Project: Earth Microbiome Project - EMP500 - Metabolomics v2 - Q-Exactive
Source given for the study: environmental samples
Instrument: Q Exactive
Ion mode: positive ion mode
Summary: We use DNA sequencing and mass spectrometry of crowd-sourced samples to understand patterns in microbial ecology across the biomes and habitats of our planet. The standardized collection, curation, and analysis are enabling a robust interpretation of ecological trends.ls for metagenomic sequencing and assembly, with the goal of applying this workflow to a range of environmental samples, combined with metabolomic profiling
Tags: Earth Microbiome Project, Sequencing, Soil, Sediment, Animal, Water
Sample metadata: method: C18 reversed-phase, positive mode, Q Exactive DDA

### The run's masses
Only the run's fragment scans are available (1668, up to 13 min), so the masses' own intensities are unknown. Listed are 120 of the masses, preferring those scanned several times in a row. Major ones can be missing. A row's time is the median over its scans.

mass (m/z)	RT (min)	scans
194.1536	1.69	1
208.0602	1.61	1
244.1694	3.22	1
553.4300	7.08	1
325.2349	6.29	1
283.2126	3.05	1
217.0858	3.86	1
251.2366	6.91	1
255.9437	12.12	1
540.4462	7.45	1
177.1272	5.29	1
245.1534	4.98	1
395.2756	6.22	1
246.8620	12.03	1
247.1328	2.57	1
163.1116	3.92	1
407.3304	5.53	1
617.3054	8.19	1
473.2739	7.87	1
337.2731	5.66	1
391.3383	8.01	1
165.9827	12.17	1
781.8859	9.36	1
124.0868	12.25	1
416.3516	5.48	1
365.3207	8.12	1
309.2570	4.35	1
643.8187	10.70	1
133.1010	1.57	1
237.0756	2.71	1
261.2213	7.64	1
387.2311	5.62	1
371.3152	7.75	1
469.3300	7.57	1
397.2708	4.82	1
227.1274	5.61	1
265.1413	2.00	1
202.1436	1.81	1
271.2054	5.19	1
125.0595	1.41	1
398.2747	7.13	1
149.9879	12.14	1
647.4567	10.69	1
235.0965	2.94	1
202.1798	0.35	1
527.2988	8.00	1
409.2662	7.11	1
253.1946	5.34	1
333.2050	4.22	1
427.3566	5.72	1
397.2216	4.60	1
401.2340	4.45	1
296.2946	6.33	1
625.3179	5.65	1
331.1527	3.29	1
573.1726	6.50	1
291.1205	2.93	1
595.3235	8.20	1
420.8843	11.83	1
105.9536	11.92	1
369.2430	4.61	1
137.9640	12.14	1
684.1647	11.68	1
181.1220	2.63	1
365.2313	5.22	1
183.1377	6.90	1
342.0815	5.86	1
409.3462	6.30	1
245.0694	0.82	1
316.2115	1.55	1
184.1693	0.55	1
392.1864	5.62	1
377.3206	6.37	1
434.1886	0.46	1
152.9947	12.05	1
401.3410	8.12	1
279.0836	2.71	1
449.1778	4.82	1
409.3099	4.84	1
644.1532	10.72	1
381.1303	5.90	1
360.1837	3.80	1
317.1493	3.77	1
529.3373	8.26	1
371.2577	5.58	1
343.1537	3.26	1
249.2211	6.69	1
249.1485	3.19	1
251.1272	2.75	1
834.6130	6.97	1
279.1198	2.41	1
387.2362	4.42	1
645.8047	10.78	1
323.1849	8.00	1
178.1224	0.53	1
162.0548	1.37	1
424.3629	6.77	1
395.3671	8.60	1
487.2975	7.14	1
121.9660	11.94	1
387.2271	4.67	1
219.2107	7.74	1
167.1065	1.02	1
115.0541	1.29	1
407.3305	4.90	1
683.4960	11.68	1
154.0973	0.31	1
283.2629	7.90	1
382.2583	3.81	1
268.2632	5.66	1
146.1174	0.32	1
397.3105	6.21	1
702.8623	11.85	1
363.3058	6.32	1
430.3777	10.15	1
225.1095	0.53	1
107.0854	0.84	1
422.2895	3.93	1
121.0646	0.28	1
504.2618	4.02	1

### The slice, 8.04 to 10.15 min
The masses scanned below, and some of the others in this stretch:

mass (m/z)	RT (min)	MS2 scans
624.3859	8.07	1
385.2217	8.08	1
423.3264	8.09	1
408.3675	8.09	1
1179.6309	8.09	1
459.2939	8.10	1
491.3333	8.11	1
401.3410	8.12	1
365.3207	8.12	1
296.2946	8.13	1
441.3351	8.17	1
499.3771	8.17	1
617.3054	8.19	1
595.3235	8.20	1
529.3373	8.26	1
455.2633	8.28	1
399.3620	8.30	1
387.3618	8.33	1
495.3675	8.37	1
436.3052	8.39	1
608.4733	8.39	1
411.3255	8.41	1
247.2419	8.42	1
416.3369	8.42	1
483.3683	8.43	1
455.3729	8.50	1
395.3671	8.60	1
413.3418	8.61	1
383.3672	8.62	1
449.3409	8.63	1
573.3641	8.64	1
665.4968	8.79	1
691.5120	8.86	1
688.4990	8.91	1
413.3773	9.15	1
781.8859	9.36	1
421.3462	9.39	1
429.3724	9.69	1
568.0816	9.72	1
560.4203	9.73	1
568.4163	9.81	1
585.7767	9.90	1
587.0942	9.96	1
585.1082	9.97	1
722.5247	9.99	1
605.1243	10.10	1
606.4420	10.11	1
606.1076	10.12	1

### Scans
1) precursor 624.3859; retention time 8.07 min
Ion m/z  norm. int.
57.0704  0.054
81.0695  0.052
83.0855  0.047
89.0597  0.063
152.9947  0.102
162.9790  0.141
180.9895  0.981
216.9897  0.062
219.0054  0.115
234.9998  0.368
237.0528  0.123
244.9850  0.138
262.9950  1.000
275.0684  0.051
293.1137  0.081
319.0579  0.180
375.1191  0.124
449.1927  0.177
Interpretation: Best ion formula, uncertain: C30H59NO10P+.
Annotated peaks: 57.0704 = C4H9+; 81.0695 = C6H9+; 83.0855 = C6H11+; 89.0597 = C4H9O2+; 152.9947 = C3H6O5P+; 162.9790 = C4H4O5P+; 180.9895 = C4H6O6P+; 216.9897 = C7H6O6P+; 219.0054 = C7H8O6P+; 234.9998 = C7H8O7P+; 237.0528 = C8H14O6P+; 244.9850 = C8H6O7P+; 262.9950 = C8H8O8P+; 275.0684 = C11H16O6P+; 293.1137 = C12H22O6P+; 319.0579 = C12H16O8P+

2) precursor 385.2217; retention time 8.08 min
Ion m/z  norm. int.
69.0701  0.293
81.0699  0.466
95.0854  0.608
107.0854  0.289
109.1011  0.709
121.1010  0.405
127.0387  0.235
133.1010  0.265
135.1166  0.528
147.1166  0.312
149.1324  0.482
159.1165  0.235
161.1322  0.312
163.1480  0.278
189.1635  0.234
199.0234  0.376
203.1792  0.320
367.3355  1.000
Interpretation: C20H33O7+; most likely C20H32O7 as [M+H]+. No structure assigned. This scan alone may not settle the call.
Annotated peaks: 69.0701 = C5H9+; 81.0699 = C6H9+; 95.0854 = C7H11+; 107.0854 = C8H11+; 109.1011 = C8H13+; 127.0387 = C6H7O3+; 135.1166 = C10H15+; 147.1166 = C11H15+; 149.1324 = C11H17+; 159.1165 = C12H15+; 161.1322 = C12H17+; 163.1480 = C12H19+; 189.1635 = C14H21+; 199.0234 = C8H7O6+; 203.1792 = C15H23+

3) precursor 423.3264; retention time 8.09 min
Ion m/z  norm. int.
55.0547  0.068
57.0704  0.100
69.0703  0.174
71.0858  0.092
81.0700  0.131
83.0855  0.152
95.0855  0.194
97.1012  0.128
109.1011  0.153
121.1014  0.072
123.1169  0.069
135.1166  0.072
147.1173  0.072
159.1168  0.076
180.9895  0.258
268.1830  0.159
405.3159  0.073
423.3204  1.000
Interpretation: Losses from the precursor: H2O to 405.3159. Fragments with one fitting formula: 159.1168 C12H15+, 135.1166 C10H15+, 123.1169 C9H15+, 109.1011 C8H13+, 97.1012 C7H13+, 95.0855 C7H11+, 83.0855 C6H11+, 81.0700 C6H9+, 71.0858 C5H11+, 69.0703 C5H9+. No confident formula. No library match.

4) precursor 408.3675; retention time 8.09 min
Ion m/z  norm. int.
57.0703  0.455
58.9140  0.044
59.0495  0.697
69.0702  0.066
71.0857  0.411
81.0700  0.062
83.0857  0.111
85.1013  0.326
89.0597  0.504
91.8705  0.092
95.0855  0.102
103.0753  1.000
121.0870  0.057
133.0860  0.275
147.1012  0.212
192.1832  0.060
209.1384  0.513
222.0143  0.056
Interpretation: Tentatively 1-[2-[2-[2-(2-methoxyethoxy)ethoxy]ethoxy]ethoxy]tridecane, CCCCCCCCCCCCCOCCOCCOCCOCCOC or a related isomer (C22H46O5, [M+NH4]+). Class: Organooxygen compounds.
Annotated peaks: 57.0703 = C4H9+; 59.0495 = C3H7O+; 69.0702 = C5H9+; 71.0857 = C5H11+; 81.0700 = C6H9+; 83.0857 = C6H11+; 85.1013 = C6H13+; 95.0855 = C7H11+; 103.0753 = C5H11O2+; 147.1012 = C7H15O3+; 209.1384 = C9H21O5+

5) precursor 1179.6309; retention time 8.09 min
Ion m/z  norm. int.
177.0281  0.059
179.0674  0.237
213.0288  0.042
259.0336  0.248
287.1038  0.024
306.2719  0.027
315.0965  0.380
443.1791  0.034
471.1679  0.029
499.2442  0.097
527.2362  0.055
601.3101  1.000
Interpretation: Best ion formula, uncertain: C56H102NaO20P2+. Another ion of the same compound would help confirm this. Some main peaks are unassigned, so the spectrum may be mixed.

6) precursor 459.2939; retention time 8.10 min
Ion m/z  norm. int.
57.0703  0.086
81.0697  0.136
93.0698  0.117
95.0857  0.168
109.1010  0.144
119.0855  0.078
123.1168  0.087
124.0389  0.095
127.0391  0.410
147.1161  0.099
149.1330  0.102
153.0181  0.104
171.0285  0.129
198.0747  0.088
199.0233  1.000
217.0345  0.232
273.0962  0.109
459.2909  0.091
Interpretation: C24H43O8+; most likely C24H42O8 as [M+H]+. No structure assigned. Class: Carboxylic acids and derivatives.
Structure candidates for C24H42O8 [M+H]+, most likely first: tetrabutyl butane-1,2,3,4-tetracarboxylate, CCCCOC(=O)CC(C(=O)OCCCC)C(CC(=O)OCCCC)C(=O)OCCCC, p=5%; tetrakis(2-methylpropyl) butane-1,2,3,4-tetracarboxylate, CC(C)COC(=O)CC(C(=O)OCC(C)C)C(CC(=O)OCC(C)C)C(=O)OCC(C)C, p=5%; other, p=90%
Annotated peaks: 57.0703 = C4H9+; 81.0697 = C6H9+; 93.0698 = C7H9+; 95.0857 = C7H11+; 109.1010 = C8H13+; 119.0855 = C9H11+; 123.1168 = C9H15+; 127.0391 = C6H7O3+; 147.1161 = C11H15+; 149.1330 = C11H17+; 153.0181 = C7H5O4+; 171.0285 = C7H7O5+; 199.0233 = C8H7O6+; 217.0345 = C8H9O7+; 273.0962 = C12H17O7+; 459.2909 = C24H43O8+ (precursor)

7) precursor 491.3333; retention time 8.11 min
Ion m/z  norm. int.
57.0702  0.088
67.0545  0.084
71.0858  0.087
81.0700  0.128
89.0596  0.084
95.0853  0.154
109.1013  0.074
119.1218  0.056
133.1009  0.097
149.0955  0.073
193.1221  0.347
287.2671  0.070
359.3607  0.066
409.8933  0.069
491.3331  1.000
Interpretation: Fragments with one fitting formula: 149.0955 C10H13O+, 109.1013 C8H13+, 95.0853 C7H11+, 89.0596 C4H9O2+, 81.0700 C6H9+, 71.0858 C5H11+, 67.0545 C5H7+, 57.0702 C4H9+. Possible markers: 89.0596 (polyethylene glycol unit). No confident formula. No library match.

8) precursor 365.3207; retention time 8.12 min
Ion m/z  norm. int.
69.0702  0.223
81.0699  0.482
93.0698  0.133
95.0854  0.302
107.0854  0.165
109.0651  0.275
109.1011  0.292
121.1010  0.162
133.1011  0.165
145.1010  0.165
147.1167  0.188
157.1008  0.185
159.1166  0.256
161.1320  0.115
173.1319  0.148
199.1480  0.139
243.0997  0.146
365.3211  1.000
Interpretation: Fragments with one fitting formula: 173.1319 C13H17+, 161.1320 C12H17+, 159.1166 C12H15+, 157.1008 C12H13+, 147.1167 C11H15+, 145.1010 C11H13+, 109.1011 C8H13+, 109.0651 C7H9O+, 107.0854 C8H11+, 95.0854 C7H11+, 93.0698 C7H9+, 81.0699 C6H9+, 69.0702 C5H9+. No confident formula. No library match.

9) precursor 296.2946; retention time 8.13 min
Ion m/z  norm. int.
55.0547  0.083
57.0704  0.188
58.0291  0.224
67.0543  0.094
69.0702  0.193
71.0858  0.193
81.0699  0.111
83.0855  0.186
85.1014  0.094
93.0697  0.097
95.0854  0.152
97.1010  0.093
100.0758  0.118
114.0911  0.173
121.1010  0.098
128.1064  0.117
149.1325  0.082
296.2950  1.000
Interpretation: Tentatively the lipid FA 18:1 amide of methylamine (C19H37NO, [M+H]+).
Annotated peaks: 55.0547 = C4H7+; 57.0704 = C4H9+; 58.0291 = C2H4NO+; 67.0543 = C5H7+; 69.0702 = C5H9+; 71.0858 = C5H11+; 81.0699 = C6H9+; 83.0855 = C6H11+; 85.1014 = C6H13+; 93.0697 = C7H9+; 95.0854 = C7H11+; 97.1010 = C7H13+; 100.0758 = C5H10NO+; 114.0911 = C6H12NO+; 128.1064 = C7H14NO+; 149.1325 = C11H17+; 296.2950 = C19H38NO+ (precursor)

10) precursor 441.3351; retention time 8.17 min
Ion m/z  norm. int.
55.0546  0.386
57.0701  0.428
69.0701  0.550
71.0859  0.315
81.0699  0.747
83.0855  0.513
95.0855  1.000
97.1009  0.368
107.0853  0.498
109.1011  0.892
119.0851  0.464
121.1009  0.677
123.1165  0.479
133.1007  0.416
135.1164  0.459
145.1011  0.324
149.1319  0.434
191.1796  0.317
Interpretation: Tentative formulas, best first: C29H45O3+ 0.59. Assuming C29H45O3+: fragments: 191.1796 C14H23+, 149.1319 C11H17+, 145.1011 C11H13+, 135.1164 C10H15+, 123.1165 C9H15+, 119.0851 C9H11+, 109.1011 C8H13+, 107.0853 C8H11+, 97.1009 C7H13+, 95.0855 C7H11+, 83.0855 C6H11+, 81.0699 C6H9+, 71.0859 C5H11+, 69.0701 C5H9+, 57.0701 C4H9+, 55.0546 C4H7+. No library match.

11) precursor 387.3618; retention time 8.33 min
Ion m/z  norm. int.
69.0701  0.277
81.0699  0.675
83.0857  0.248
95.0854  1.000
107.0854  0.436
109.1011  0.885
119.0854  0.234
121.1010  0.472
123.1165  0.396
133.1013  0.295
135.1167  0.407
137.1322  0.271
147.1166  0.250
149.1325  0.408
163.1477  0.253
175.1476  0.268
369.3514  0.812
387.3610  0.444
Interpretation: C27H47O+; most likely C27H46O as [M+H]+. No structure assigned.
Structure candidates for C27H46O [M+H]+, most likely first: Cholestan-3-One, CC(C)CCCC(C)C1CCC2C3CCC4CC(=O)CCC4(C)C3CCC12C, p=30%; CC(C)CCCC(C)C1CCC2C3CCC4CC(O)CCC45CC35CCC12C, p=5%; other, p=65%
Annotated peaks: 69.0701 = C5H9+; 81.0699 = C6H9+; 83.0857 = C6H11+; 95.0854 = C7H11+; 107.0854 = C8H11+; 109.1011 = C8H13+; 119.0854 = C9H11+; 123.1165 = C9H15+; 135.1167 = C10H15+; 137.1322 = C10H17+; 147.1166 = C11H15+; 149.1325 = C11H17+; 163.1477 = C12H19+; 175.1476 = C13H19+; 369.3514 = C27H45+ loss of H2O; 387.3610 = C27H47O+ (precursor)

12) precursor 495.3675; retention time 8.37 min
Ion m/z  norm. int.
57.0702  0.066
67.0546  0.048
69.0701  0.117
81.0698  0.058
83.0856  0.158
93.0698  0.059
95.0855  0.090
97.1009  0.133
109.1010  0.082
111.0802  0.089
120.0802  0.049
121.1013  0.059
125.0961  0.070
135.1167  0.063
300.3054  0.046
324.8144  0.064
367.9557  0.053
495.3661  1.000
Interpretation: Ion C29H51O6+; neutral C29H50O6, RDBE 5; structure open.
Annotated peaks: 57.0702 = C4H9+; 67.0546 = C5H7+; 69.0701 = C5H9+; 81.0698 = C6H9+; 83.0856 = C6H11+; 93.0698 = C7H9+; 95.0855 = C7H11+; 97.1009 = C7H13+; 109.1010 = C8H13+; 111.0802 = C7H11O+; 125.0961 = C8H13O+; 135.1167 = C10H15+; 495.3661 = C29H51O6+ (precursor)

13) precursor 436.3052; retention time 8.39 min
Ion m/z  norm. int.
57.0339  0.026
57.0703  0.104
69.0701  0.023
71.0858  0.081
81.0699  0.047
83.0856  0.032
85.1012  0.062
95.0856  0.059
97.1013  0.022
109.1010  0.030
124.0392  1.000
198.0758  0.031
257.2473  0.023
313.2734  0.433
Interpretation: Ion formula C25H42NO5+; adduct and structure open.
Annotated peaks: 57.0703 = C4H9+; 71.0858 = C5H11+; 81.0699 = C6H9+; 85.1012 = C6H13+; 95.0856 = C7H11+; 124.0392 = C6H6NO2+; 313.2734 = C19H37O3+

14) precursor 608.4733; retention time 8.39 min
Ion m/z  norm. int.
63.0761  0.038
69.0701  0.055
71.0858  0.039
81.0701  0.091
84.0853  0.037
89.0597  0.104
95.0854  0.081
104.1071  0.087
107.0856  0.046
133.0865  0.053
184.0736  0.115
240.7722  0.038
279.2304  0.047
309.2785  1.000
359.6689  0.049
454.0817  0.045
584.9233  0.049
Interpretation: C32H66NO9+; most likely C32H62O9 as [M+NH4]+. No structure assigned.
Structure candidates for C32H62O9 [M+NH4]+, most likely first: CCCCCCCCC=CCCCCCCCC(=O)OCCOCCOCCOCCOCCOCCOCCO (in silico), p=18%; other, p=82%
Annotated peaks: 69.0701 = C5H9+; 81.0701 = C6H9+; 95.0854 = C7H11+; 107.0856 = C8H11+; 309.2785 = C20H37O2+

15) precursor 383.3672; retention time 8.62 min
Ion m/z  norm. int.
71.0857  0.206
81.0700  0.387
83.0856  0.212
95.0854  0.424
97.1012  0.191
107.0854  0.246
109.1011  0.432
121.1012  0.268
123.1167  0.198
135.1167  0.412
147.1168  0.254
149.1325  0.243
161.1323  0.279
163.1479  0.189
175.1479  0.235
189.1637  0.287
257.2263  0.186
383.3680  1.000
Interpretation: Ion formula C28H47+; adduct and structure open. Class: Steroids and steroid derivatives.
Annotated peaks: 71.0857 = C5H11+; 81.0700 = C6H9+; 83.0856 = C6H11+; 95.0854 = C7H11+; 97.1012 = C7H13+; 107.0854 = C8H11+; 109.1011 = C8H13+; 123.1167 = C9H15+; 135.1167 = C10H15+; 147.1168 = C11H15+; 149.1325 = C11H17+; 161.1323 = C12H17+; 163.1479 = C12H19+; 175.1479 = C13H19+; 189.1637 = C14H21+; 257.2263 = C19H29+; 383.3680 = C28H47+ (precursor)

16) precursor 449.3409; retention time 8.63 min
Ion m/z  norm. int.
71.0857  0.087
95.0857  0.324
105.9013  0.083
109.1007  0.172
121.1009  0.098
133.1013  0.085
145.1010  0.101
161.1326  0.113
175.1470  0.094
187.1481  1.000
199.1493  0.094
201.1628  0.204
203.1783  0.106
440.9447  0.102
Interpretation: Ion formula C31H45O2+; adduct and structure open. Another ion of the same compound would help confirm this.
Annotated peaks: 71.0857 = C5H11+; 95.0857 = C7H11+; 109.1007 = C8H13+; 145.1010 = C11H13+; 161.1326 = C12H17+; 175.1470 = C13H19+; 187.1481 = C14H19+; 201.1628 = C15H21+; 203.1783 = C15H23+

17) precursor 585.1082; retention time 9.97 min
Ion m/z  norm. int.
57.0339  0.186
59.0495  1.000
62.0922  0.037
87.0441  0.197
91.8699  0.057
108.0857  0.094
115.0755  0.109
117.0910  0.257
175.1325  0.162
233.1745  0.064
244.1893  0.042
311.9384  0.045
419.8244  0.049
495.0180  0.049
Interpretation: Best formula C24H24O17 as [M+H]+; not identified further.
Annotated peaks: 57.0339 = C3H5O+; 59.0495 = C3H7O+; 87.0441 = C4H7O2+; 115.0755 = C6H11O2+; 117.0910 = C6H13O2+

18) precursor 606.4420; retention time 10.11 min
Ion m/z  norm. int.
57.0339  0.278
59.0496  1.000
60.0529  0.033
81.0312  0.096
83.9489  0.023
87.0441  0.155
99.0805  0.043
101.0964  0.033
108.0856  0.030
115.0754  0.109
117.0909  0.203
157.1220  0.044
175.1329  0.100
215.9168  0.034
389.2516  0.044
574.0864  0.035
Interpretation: Fragments with one fitting formula: 117.0909 C6H13O2+, 115.0754 C6H11O2+, 87.0441 C4H7O2+, 59.0496 C3H7O+, 57.0339 C3H5O+. No confident formula. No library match.

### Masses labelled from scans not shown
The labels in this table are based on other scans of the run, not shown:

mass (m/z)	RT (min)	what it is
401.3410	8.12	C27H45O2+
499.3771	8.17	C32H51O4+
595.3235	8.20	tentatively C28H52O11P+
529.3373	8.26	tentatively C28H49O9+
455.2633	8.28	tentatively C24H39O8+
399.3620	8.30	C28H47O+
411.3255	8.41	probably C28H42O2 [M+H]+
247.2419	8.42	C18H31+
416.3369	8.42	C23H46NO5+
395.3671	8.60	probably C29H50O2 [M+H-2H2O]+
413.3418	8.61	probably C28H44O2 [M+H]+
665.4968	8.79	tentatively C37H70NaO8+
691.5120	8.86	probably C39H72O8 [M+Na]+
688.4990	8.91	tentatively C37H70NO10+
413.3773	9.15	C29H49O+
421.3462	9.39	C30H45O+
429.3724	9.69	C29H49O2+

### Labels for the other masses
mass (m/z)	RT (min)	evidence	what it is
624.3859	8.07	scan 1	tentatively C30H59NO10P+
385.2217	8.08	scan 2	probably C20H32O7 [M+H]+
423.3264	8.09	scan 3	unknown
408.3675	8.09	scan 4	tentatively 1-[2-[2-[2-(2-methoxyethoxy)ethoxy]ethoxy]ethoxy]tridecane or an isomer, C22H46O5 [M+NH4]+, usually a lab contaminant
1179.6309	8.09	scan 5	tentatively C56H102NaO20P2+ (the spectrum may be mixed)
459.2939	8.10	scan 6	probably C24H42O8 [M+H]+
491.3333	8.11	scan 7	unknown
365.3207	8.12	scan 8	unknown
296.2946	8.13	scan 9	tentatively FA 18:1 amide of methylamine, C19H37NO [M+H]+
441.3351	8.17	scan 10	unknown
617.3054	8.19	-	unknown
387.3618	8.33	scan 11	probably C27H46O [M+H]+
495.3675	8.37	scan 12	C29H51O6+
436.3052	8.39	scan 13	C25H42NO5+
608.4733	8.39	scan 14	probably C32H62O9 [M+NH4]+
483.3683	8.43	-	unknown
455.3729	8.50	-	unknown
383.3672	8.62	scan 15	C28H47+
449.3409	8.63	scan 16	probably C31H45O2+
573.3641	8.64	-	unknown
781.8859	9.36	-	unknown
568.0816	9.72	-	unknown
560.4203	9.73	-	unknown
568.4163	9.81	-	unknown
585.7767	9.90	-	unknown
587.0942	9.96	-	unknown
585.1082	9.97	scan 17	probably C24H24O17 [M+H]+
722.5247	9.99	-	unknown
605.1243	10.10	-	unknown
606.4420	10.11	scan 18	unknown
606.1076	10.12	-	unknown